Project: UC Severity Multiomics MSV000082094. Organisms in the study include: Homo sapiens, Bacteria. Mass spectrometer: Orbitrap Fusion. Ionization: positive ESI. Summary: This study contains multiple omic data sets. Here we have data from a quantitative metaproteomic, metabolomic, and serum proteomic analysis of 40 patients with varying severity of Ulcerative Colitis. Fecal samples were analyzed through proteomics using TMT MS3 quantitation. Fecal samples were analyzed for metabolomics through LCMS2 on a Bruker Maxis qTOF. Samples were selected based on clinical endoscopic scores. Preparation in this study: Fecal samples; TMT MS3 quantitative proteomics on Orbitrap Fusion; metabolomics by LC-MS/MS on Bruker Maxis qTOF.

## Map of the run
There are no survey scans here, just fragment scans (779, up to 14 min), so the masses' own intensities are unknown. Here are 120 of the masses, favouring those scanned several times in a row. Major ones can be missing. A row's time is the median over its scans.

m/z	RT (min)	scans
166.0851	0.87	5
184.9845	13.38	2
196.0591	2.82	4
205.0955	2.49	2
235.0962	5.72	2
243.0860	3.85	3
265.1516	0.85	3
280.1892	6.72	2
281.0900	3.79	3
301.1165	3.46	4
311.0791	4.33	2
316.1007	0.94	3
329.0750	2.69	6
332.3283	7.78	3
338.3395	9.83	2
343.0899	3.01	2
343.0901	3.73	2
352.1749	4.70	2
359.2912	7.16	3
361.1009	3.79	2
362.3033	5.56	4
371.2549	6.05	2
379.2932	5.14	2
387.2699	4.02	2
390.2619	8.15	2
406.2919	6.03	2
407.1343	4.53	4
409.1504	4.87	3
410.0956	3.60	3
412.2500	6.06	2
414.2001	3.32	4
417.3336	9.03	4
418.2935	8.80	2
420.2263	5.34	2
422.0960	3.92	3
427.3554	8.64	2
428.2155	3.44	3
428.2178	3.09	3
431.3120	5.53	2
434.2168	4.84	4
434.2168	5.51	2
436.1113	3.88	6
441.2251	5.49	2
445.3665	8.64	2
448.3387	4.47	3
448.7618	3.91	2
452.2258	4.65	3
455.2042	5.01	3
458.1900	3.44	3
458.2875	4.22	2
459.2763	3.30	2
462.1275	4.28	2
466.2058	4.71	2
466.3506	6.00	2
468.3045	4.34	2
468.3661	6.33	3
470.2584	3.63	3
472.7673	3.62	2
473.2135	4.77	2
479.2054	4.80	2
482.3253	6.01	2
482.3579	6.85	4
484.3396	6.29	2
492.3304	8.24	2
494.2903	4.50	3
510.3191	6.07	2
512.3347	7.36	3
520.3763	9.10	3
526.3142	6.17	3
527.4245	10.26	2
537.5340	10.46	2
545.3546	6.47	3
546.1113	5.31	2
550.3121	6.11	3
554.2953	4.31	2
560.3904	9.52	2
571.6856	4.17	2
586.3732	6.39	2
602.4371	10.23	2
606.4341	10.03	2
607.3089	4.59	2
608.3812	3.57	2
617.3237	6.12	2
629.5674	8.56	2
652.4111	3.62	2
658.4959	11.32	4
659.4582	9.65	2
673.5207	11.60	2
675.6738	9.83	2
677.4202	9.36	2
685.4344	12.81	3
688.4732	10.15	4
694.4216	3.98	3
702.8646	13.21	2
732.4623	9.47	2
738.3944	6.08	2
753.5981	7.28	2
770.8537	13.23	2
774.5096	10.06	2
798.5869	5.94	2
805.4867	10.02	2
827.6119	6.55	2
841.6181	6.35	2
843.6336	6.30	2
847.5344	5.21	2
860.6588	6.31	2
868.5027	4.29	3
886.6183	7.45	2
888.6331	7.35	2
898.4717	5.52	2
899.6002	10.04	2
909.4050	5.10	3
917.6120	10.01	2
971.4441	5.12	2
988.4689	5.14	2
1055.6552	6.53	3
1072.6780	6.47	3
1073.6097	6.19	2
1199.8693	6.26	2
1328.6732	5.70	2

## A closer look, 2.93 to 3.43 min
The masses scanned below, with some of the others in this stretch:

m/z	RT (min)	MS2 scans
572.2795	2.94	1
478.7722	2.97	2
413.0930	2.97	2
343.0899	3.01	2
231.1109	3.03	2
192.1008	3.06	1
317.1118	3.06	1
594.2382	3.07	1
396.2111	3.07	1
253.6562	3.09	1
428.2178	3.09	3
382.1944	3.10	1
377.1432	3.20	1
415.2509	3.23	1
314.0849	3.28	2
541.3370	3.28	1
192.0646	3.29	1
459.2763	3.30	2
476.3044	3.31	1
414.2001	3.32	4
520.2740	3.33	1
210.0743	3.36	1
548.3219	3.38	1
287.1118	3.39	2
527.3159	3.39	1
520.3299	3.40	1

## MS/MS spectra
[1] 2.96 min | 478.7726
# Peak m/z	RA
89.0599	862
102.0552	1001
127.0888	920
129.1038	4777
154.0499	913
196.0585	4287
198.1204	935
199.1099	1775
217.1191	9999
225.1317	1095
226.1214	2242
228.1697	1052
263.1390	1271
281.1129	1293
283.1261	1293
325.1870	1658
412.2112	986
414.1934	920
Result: Small ions: 154.0499 C7H8NO3+, 102.0552 C4H8NO2+, 89.0599 C4H9O2+. No formula scored well. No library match.

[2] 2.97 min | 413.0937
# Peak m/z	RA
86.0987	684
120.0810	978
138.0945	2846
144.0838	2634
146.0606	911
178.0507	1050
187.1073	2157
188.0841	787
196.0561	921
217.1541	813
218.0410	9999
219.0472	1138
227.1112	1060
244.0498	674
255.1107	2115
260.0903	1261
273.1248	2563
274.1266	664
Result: Composition C18H18N2NaO8+; not identified further. Another ion of the same compound would help confirm this.
Fragment ions: m/z 120.0810 C8H10N+; m/z 196.0561 C7H11NNaO4+; m/z 218.0410 C9H9NNaO4+; m/z 260.0903 C14H14NO4+

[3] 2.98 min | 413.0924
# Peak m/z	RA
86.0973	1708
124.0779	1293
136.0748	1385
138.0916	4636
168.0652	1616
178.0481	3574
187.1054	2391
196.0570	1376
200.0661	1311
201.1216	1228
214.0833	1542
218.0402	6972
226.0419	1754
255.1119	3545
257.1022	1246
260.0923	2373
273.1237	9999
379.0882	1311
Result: Tentatively N-Acetyl Mesalazine, CC(=O)Nc1ccc(O)c(C(=O)O)c1 (C9H9NO4, [2M+Na]+). Another ion of the same compound would help confirm this.
Fragment ions: m/z 136.0748 C8H10NO+; m/z 138.0916 C8H12NO+; m/z 168.0652 C8H10NO3+; m/z 178.0481 C9H8NO3+; m/z 196.0570 C7H11NNaO4+; m/z 200.0661 C10H11NNaO2+; m/z 214.0833 C11H13NNaO2+; m/z 218.0402 C9H9NNaO4+; m/z 255.1119 C15H15N2O2+; m/z 260.0923 C14H14NO4+; m/z 273.1237 C15H17N2O3+

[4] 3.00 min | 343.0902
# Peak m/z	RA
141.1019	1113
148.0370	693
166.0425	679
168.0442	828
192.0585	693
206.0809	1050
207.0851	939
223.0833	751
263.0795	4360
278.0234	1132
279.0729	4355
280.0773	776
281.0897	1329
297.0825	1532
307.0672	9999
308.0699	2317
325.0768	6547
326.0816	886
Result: Best ion formula, uncertain: C17H15N2O6+. A better scan would help confirm this.

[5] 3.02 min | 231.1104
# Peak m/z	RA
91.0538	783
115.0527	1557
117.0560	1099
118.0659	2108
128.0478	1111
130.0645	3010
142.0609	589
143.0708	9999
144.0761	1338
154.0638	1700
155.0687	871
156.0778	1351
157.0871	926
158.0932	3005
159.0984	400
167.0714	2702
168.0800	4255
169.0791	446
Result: Composition C13H15N2O2+; not identified further. A better scan would help confirm this.

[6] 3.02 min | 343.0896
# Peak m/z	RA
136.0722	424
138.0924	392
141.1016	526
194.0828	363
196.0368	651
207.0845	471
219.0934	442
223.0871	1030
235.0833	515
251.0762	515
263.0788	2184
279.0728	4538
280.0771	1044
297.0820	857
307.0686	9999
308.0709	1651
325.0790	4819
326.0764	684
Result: C17H15N2O6+; most likely C17H14N2O6 as [M+H]+. No structure assigned.
Fragment ions: m/z 223.0871 C14H11N2O+; m/z 263.0788 C16H11N2O2+ (loss of CH4O4); m/z 279.0728 C13H13NO6+•; m/z 307.0686 C17H11N2O4+ (loss of 2 H2O); m/z 325.0790 C17H13N2O5+ (loss of H2O)

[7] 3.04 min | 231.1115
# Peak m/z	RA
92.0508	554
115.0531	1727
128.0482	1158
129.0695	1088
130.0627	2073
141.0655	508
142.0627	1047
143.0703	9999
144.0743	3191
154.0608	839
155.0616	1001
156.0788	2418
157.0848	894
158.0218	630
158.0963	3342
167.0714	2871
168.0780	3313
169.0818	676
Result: Composition C13H15N2O2+; not identified further. A better scan would help confirm this. Much of the strong signal is not assigned to this ion.

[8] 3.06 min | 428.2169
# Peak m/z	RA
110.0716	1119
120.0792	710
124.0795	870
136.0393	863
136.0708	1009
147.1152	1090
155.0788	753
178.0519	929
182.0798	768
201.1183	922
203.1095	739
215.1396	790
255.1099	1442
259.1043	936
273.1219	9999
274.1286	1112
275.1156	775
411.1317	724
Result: Best ion formula, uncertain: C23H30N3O5+.
Fragment ions: m/z 110.0716 C5H8N3+; m/z 120.0792 C8H10N+; m/z 136.0393 C7H6NO2+; m/z 136.0708 C3H10N3O3+; m/z 147.1152 C11H15+; m/z 182.0798 C9H12NO3+; m/z 215.1396 C10H19N2O3+; m/z 255.1099 C15H15N2O2+; m/z 273.1219 C15H17N2O3+; m/z 274.1286 C15H18N2O3+•

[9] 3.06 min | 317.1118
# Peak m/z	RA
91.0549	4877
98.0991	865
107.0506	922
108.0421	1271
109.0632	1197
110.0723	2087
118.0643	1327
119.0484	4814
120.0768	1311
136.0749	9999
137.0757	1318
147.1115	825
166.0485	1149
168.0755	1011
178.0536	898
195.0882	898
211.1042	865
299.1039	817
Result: Best ion formula, uncertain: C16H17N2O5+.
Fragment ions: m/z 91.0549 C7H7+; m/z 109.0632 C7H9O+; m/z 118.0643 C8H8N+; m/z 119.0484 C8H7O+; m/z 136.0749 C8H10NO+; m/z 166.0485 C8H8NO3+

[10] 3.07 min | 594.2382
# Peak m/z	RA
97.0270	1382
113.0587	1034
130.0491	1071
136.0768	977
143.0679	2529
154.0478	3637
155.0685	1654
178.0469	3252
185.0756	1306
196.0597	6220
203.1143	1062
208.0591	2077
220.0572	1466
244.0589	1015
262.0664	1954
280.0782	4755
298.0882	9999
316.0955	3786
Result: C25H40NO15+; most likely C25H39NO15 as [M+H]+. No structure assigned. Class: Benzene and substituted derivatives.
Fragment ions: m/z 97.0270 C5H5O2+; m/z 113.0587 C6H9O2+; m/z 130.0491 C5H8NO3+; m/z 155.0685 C8H11O3+; m/z 196.0597 C9H10NO4+; m/z 208.0591 C10H10NO4+; m/z 244.0589 C13H10NO4+; m/z 262.0664 C10H14O8+•; m/z 316.0955 C20H14NO3+

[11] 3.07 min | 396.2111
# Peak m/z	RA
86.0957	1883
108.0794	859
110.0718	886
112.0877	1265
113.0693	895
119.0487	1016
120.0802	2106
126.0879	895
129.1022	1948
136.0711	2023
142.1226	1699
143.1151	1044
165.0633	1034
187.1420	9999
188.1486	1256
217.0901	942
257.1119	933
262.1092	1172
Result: Small ions: 142.1226 C8H16NO+, 129.1022 C6H13N2O+, 120.0802 C8H10N+, 86.0957 C5H12N+. No formula scored well. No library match.

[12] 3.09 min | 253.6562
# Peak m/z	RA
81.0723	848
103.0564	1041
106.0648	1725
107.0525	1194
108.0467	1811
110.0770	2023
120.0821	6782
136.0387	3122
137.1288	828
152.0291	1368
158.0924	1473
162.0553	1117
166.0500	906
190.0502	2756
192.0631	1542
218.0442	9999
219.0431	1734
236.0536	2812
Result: No formula scored well. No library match.

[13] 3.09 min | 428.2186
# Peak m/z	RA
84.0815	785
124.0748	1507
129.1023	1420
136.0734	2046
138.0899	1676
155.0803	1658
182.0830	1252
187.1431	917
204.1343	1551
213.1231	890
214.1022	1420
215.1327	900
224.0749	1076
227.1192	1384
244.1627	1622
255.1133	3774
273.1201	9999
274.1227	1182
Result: Best ion formula, uncertain: C23H30N3O5+. A better scan would help confirm this.
Fragment ions: m/z 84.0815 C5H10N+; m/z 124.0748 C7H10NO+; m/z 129.1023 C6H13N2O+; m/z 138.0899 C8H12NO+; m/z 155.0803 C7H11N2O2+; m/z 182.0830 C12H10N2+•; m/z 187.1431 C9H19N2O2+; m/z 204.1343 C8H18N3O3+; m/z 213.1231 C10H17N2O3+; m/z 244.1627 C11H22N3O3+; m/z 255.1133 C15H15N2O2+; m/z 273.1201 C15H17N2O3+

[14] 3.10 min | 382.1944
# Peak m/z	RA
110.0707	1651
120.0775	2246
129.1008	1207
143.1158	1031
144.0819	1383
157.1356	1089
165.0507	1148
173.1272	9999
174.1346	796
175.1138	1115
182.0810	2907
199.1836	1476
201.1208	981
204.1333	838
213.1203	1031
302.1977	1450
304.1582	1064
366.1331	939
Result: Best ion formula, uncertain: C18H28N3O6+.
Fragment ions: m/z 110.0707 C5H8N3+; m/z 129.1008 C6H13N2O+; m/z 165.0507 C4H9N2O5+; m/z 173.1272 C8H17N2O2+; m/z 182.0810 C9H12NO3+; m/z 204.1333 C8H18N3O3+
Structure candidates for C18H27N3O6 [M+H]+, most likely first: Thr-Val-Tyr, CC(C)C(NC(=O)C(N)C(C)O)C(=O)NC(Cc1ccc(O)cc1)C(=O)O, p=0.15; Ser-Leu-Tyr, CC(C)CC(NC(=O)C(N)CO)C(=O)NC(Cc1ccc(O)cc1)C(=O)O, p=0.11; Ser-Ile-Tyr, CCC(C)C(NC(=O)C(N)CO)C(=O)NC(Cc1ccc(O)cc1)C(=O)O, p=0.05; CC(C)CC(NC(=O)C(O)CN)C(=O)NC(Cc1ccc(O)cc1)C(=O)O, p=0.03; something else, p=0.66

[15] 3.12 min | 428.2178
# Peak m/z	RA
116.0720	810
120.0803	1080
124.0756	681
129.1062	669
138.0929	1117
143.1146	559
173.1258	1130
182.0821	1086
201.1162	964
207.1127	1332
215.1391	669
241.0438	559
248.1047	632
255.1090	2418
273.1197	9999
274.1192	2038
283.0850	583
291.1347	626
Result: Best ion formula, uncertain: C23H30N3O5+. A better scan would help confirm this. Much of the strong signal is not assigned to this ion.

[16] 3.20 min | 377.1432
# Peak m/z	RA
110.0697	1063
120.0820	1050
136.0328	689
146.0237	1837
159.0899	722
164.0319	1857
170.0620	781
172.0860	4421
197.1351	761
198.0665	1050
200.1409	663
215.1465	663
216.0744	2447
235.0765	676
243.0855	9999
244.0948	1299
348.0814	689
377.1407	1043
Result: Tentatively Riboflavin, Cc1cc2nc3c(=O)[nH]c(=O)nc-3n(CC(O)C(O)C(O)CO)c2cc1C (C17H20N4O6, [M+H]+). Class: Pteridines and derivatives.
Fragment ions: m/z 110.0697 C5H8N3+; m/z 159.0899 C10H11N2+; m/z 172.0860 C10H10N3+; m/z 200.1409 C14H18N+; m/z 216.0744 C11H10N3O2+; m/z 244.0948 C14H14NO3+; m/z 377.1407 precursor
Structure candidates for C17H20N4O6 [M+H]+, most likely first: Riboflavin, Cc1cc2nc3c(=O)[nH]c(=O)nc-3n(CC(O)C(O)C(O)CO)c2cc1C, p=0.68; Cc1cc2nc(-c3nnco3)c(=O)n(CC(O)C(O)C(O)CO)c2cc1C, p=0.08; Cc1cc2nc3c(=O)[nH]c(=O)[nH]c3nc2cc1CCC(O)C(O)C(O)CO, p=0.04; Cc1cc2nc3[nH]c(=O)n(CC(O)C(O)C(O)CO)c(=O)c3nc2cc1C, p=0.04; something else, p=0.16

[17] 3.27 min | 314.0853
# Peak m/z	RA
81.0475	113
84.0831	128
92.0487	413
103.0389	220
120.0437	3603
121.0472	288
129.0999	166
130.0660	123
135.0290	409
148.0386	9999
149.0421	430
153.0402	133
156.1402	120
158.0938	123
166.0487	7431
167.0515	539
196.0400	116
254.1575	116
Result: C13H16NO8+; most likely C13H15NO8 as [M+H]+. No structure assigned.
Fragment ions: m/z 92.0487 C6H6N+; m/z 120.0437 C7H6NO+; m/z 135.0290 C4H7O5+; m/z 148.0386 C8H6NO2+; m/z 166.0487 C8H8NO3+

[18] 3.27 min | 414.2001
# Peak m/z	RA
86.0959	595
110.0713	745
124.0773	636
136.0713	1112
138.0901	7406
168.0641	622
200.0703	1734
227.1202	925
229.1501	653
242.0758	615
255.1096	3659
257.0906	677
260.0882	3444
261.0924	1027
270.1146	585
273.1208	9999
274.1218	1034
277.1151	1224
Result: Best ion formula, uncertain: C22H28N3O5+. A better scan would help confirm this.
Fragment ions: m/z 86.0959 C5H12N+; m/z 110.0713 C5H8N3+; m/z 136.0713 C3H10N3O3+; m/z 138.0901 C8H12NO+; m/z 168.0641 C8H10NO3+; m/z 200.0703 C12H10NO2+; m/z 242.0758 C9H12N3O5+; m/z 257.0906 C14H13N2O3+; m/z 273.1208 C15H17N2O3+; m/z 277.1151 C14H17N2O4+

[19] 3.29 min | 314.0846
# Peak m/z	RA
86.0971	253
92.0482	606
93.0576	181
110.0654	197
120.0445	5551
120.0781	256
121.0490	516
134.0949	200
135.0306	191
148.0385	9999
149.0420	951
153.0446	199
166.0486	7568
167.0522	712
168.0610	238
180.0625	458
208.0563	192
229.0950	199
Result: C13H16NO8+; most likely C13H15NO8 as [M+H]+. No structure assigned.
Fragment ions: m/z 92.0482 C6H6N+; m/z 120.0445 C7H6NO+; m/z 148.0385 C8H6NO2+; m/z 166.0486 C8H8NO3+

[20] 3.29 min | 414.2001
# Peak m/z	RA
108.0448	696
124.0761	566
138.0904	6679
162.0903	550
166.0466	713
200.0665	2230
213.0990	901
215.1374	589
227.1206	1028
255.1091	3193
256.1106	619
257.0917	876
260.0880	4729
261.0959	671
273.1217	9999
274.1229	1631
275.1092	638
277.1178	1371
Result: Best ion formula, uncertain: C22H28N3O5+. A better scan would help confirm this.
Fragment ions: m/z 108.0448 C6H6NO+; m/z 124.0761 C7H10NO+; m/z 138.0904 C8H12NO+; m/z 162.0903 C10H12NO+; m/z 200.0665 C7H10N3O4+; m/z 215.1374 C10H19N2O3+; m/z 255.1091 C12H17NO5+•; m/z 257.0917 C14H13N2O3+; m/z 273.1217 C15H17N2O3+; m/z 277.1178 C14H17N2O4+

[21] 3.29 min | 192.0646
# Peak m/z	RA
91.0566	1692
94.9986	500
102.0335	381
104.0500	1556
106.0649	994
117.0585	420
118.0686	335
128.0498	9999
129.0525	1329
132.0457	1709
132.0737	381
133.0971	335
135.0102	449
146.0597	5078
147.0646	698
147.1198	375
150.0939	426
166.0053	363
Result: Best ion formula, uncertain: C10H10NO3+. Another ion of the same compound would help confirm this.
Fragment ions: m/z 104.0500 C7H6N+ (loss of C3H4O3); m/z 106.0649 C7H8N+ (loss of C3H2O3); m/z 128.0498 C9H6N+ (loss of CH2O2 + H2O); m/z 146.0597 C9H8NO+ (loss of CH2O2)

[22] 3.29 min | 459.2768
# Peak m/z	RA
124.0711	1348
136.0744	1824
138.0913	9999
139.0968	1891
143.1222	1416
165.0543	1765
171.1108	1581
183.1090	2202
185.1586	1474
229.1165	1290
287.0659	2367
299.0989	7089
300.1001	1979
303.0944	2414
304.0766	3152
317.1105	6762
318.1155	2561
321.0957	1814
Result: Composition C20H43O11+; not identified further. A better scan would help confirm this. Much of the strong signal is not assigned to this ion.

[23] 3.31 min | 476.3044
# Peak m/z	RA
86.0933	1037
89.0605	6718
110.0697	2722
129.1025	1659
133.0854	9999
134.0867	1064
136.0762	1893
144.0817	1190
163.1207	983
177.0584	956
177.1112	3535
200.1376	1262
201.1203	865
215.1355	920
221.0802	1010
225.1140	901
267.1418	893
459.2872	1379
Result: [M+NH4]+ of C20H42O11, probably decaethylene glycol, OCCOCCOCCOCCOCCOCCOCCOCCOCCOCCO. Class: Organooxygen compounds.
Fragment ions: m/z 89.0605 C4H9O2+ (*CCOCCO); m/z 133.0854 C6H13O3+ (*CCOCCOCCO); m/z 177.1112 C8H17O4+ (*CCOCCOCCOCCO); m/z 221.0802 C12H13O4+
Structure candidates for C20H42O11 [M+NH4]+, most likely first: decaethylene glycol, OCCOCCOCCOCCOCCOCCOCCOCCOCCOCCO, p=0.81; something else, p=0.19

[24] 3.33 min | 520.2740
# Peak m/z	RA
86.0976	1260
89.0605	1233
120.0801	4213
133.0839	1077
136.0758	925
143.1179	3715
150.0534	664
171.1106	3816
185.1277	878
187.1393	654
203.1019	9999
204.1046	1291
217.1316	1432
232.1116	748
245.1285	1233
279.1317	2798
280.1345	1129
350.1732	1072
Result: Small ions: 143.1179 C7H15N2O+, 136.0758 C8H10NO+, 120.0801 C8H10N+, 89.0605 C4H9O2+. No formula scored well. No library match.

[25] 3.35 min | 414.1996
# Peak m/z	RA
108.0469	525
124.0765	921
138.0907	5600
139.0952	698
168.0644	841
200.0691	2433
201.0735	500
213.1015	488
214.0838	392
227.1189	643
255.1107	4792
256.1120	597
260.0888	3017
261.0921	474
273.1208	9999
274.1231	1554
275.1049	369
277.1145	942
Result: Best ion formula, uncertain: C22H28N3O5+. A better scan would help confirm this.
Fragment ions: m/z 138.0907 C8H12NO+; m/z 168.0644 C8H10NO3+; m/z 200.0691 C12H10NO2+; m/z 213.1015 C13H13N2O+; m/z 255.1107 C15H15N2O2+; m/z 260.0888 C14H14NO4+; m/z 273.1208 C15H17N2O3+

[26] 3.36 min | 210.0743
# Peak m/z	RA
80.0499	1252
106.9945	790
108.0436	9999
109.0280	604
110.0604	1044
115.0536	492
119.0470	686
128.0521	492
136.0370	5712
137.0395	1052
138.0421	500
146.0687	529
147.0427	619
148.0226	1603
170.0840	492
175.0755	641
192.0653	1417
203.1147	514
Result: Best ion formula, uncertain: C10H12NO4+. This spectrum alone may not be enough to confirm it.
Fragment ions: m/z 80.0499 C5H6N+; m/z 108.0436 C6H6NO+; m/z 109.0280 C6H5O2+; m/z 110.0604 C6H8NO+; m/z 115.0536 C9H7+ (loss of CH5NO4); m/z 147.0427 C9H7O2+ (loss of CH5NO2); m/z 192.0653 C10H10NO3+ (loss of H2O)
Structure candidates for C10H11NO4 [M+H]+, most likely first: 2-hydroxy-5-(propanoylamino)benzoic acid, CCC(=O)Nc1ccc(O)c(C(=O)O)c1, p=0.38; something else, p=0.62

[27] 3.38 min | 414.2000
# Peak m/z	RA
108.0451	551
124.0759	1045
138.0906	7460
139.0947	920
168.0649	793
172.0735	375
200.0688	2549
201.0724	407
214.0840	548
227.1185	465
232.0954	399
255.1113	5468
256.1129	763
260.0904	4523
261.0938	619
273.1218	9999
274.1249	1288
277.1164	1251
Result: Best ion formula, uncertain: C22H28N3O5+. A better scan would help confirm this.
Fragment ions: m/z 108.0451 C6H6NO+; m/z 124.0759 C7H10NO+; m/z 138.0906 C8H12NO+; m/z 168.0649 C8H10NO3+; m/z 200.0688 C12H10NO2+; m/z 214.0840 C13H12NO2+; m/z 227.1185 C14H15N2O+; m/z 255.1113 C15H15N2O2+; m/z 260.0904 C14H14NO4+; m/z 273.1218 C15H17N2O3+; m/z 277.1164 C14H17N2O4+

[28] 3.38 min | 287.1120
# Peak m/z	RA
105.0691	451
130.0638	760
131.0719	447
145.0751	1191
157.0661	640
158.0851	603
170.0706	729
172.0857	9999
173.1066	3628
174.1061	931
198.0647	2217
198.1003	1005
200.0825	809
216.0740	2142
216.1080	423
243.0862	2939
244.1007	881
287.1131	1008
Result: [M+H]+ of C14H14N4O3, probably 10-(2-hydroxyethyl)-7,8-dimethylbenzo[g]pteridine-2,4-dione, Cc1cc2nc3c(=O)[nH]c(=O)nc-3n(CCO)c2cc1C. Class: Pteridines and derivatives.
Fragment ions: m/z 105.0691 C8H9+; m/z 130.0638 C9H8N+; m/z 145.0751 C9H9N2+; m/z 170.0706 C10H8N3+; m/z 172.0857 C10H10N3+; m/z 173.1066 C11H13N2+; m/z 198.0647 C11H8N3O+ (loss of C3H7NO2); m/z 198.1003 C12H12N3+ (loss of C2H3NO3); m/z 243.0862 C12H11N4O2+ (loss of C2H4O); m/z 287.1131 precursor
Structure candidates for C14H14N4O3 [M+H]+, most likely first: 10-(2-hydroxyethyl)-7,8-dimethylbenzo[g]pteridine-2,4-dione, Cc1cc2nc3c(=O)[nH]c(=O)nc-3n(CCO)c2cc1C, p=0.75; something else, p=0.25

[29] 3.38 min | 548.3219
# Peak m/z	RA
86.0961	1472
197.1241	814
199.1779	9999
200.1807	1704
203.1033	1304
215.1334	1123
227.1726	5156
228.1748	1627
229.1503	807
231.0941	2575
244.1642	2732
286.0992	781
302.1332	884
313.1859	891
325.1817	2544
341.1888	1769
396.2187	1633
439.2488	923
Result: Small ions: 86.0961 C5H12N+. No formula scored well. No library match.

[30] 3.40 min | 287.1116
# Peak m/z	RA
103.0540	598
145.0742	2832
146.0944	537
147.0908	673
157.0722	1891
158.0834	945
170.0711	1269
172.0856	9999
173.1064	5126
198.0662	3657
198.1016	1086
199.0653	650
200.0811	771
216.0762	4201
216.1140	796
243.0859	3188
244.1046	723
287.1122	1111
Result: [M+H]+ of C14H14N4O3, probably 10-(2-hydroxyethyl)-7,8-dimethylbenzo[g]pteridine-2,4-dione, Cc1cc2nc3c(=O)[nH]c(=O)nc-3n(CCO)c2cc1C. Class: Pteridines and derivatives.
Fragment ions: m/z 103.0540 C8H7+; m/z 145.0742 C9H9N2+; m/z 147.0908 C9H11N2+; m/z 157.0722 C5H9N4O2+; m/z 170.0711 C10H8N3+; m/z 172.0856 C10H10N3+; m/z 173.1064 C11H13N2+; m/z 198.0662 C11H8N3O+ (loss of C3H7NO2); m/z 198.1016 C12H12N3+ (loss of C2H3NO3); m/z 200.0811 C11H10N3O+ (loss of C3H5NO2); m/z 216.0762 C11H10N3O2+ (loss of C3H5NO); m/z 243.0859 C12H11N4O2+ (loss of C2H4O); m/z 287.1122 precursor
Structure candidates for C14H14N4O3 [M+H]+, most likely first: 10-(2-hydroxyethyl)-7,8-dimethylbenzo[g]pteridine-2,4-dione, Cc1cc2nc3c(=O)[nH]c(=O)nc-3n(CCO)c2cc1C, p=0.76; something else, p=0.24

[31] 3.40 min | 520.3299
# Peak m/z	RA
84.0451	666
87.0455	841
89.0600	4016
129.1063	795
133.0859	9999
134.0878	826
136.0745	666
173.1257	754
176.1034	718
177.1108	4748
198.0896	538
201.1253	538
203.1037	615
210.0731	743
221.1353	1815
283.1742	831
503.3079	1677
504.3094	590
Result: [M+NH4]+ of C22H46O12, probably undecaethylene glycol, OCCOCCOCCOCCOCCOCCOCCOCCOCCOCCOCCO. Class: Organooxygen compounds.
Fragment ions: m/z 89.0600 C4H9O2+ (*CCOCCO); m/z 133.0859 C6H13O3+ (*CCOCCOCCO); m/z 177.1108 C8H17O4+ (*CCOCCOCCOCCO); m/z 198.0896 C13H12NO+; m/z 201.1253 C14H17O+; m/z 283.1742 C12H27O7+ (*OCCOCCOCCOCCOCCOCCO)
Structure candidates for C22H46O12 [M+NH4]+, most likely first: undecaethylene glycol, OCCOCCOCCOCCOCCOCCOCCOCCOCCOCCOCCO, p=0.78; something else, p=0.22

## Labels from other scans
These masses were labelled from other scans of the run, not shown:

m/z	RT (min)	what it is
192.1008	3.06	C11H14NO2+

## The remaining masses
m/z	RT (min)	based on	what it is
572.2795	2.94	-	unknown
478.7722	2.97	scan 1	unknown
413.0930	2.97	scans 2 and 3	tentatively N-Acetyl Mesalazine, C9H9NO4 [2M+Na]+
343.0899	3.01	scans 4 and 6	probably C17H14N2O6 [M+H]+
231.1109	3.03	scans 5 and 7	probably C13H15N2O2+
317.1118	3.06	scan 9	tentatively C16H17N2O5+
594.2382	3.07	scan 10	probably C25H39NO15 [M+H]+
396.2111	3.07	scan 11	unknown
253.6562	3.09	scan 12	unknown
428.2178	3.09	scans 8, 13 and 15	tentatively C23H30N3O5+
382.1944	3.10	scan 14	tentatively C18H28N3O6+
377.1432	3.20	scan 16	tentatively Riboflavin, C17H20N4O6 [M+H]+
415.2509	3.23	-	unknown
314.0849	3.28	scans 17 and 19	probably C13H15NO8 [M+H]+
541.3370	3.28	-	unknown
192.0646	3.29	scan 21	tentatively C10H10NO3+
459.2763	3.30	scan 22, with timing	probably [M+H]+ of the molecule that gives 476.3044 (likely decaethylene glycol), usually a lab contaminant
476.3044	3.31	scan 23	likely decaethylene glycol, C20H42O11 [M+NH4]+, usually a lab contaminant
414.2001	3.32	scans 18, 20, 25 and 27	tentatively C22H28N3O5+
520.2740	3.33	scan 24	unknown
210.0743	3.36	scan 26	tentatively C10H12NO4+
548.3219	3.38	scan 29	unknown
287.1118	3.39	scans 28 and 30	likely 10-(2-hydroxyethyl)-7,8-dimethylbenzo[g]pteridine-2,4-dione, C14H14N4O3 [M+H]+
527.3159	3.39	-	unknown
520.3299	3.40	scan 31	likely undecaethylene glycol, C22H46O12 [M+NH4]+, usually a lab contaminant

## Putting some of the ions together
- At 3.31 min, 2 masses probably come from one molecule, likely decaethylene glycol (C20H42O11), usually a lab contaminant: 476.3044 [M+NH4]+ and 459.2763 [M+H]+.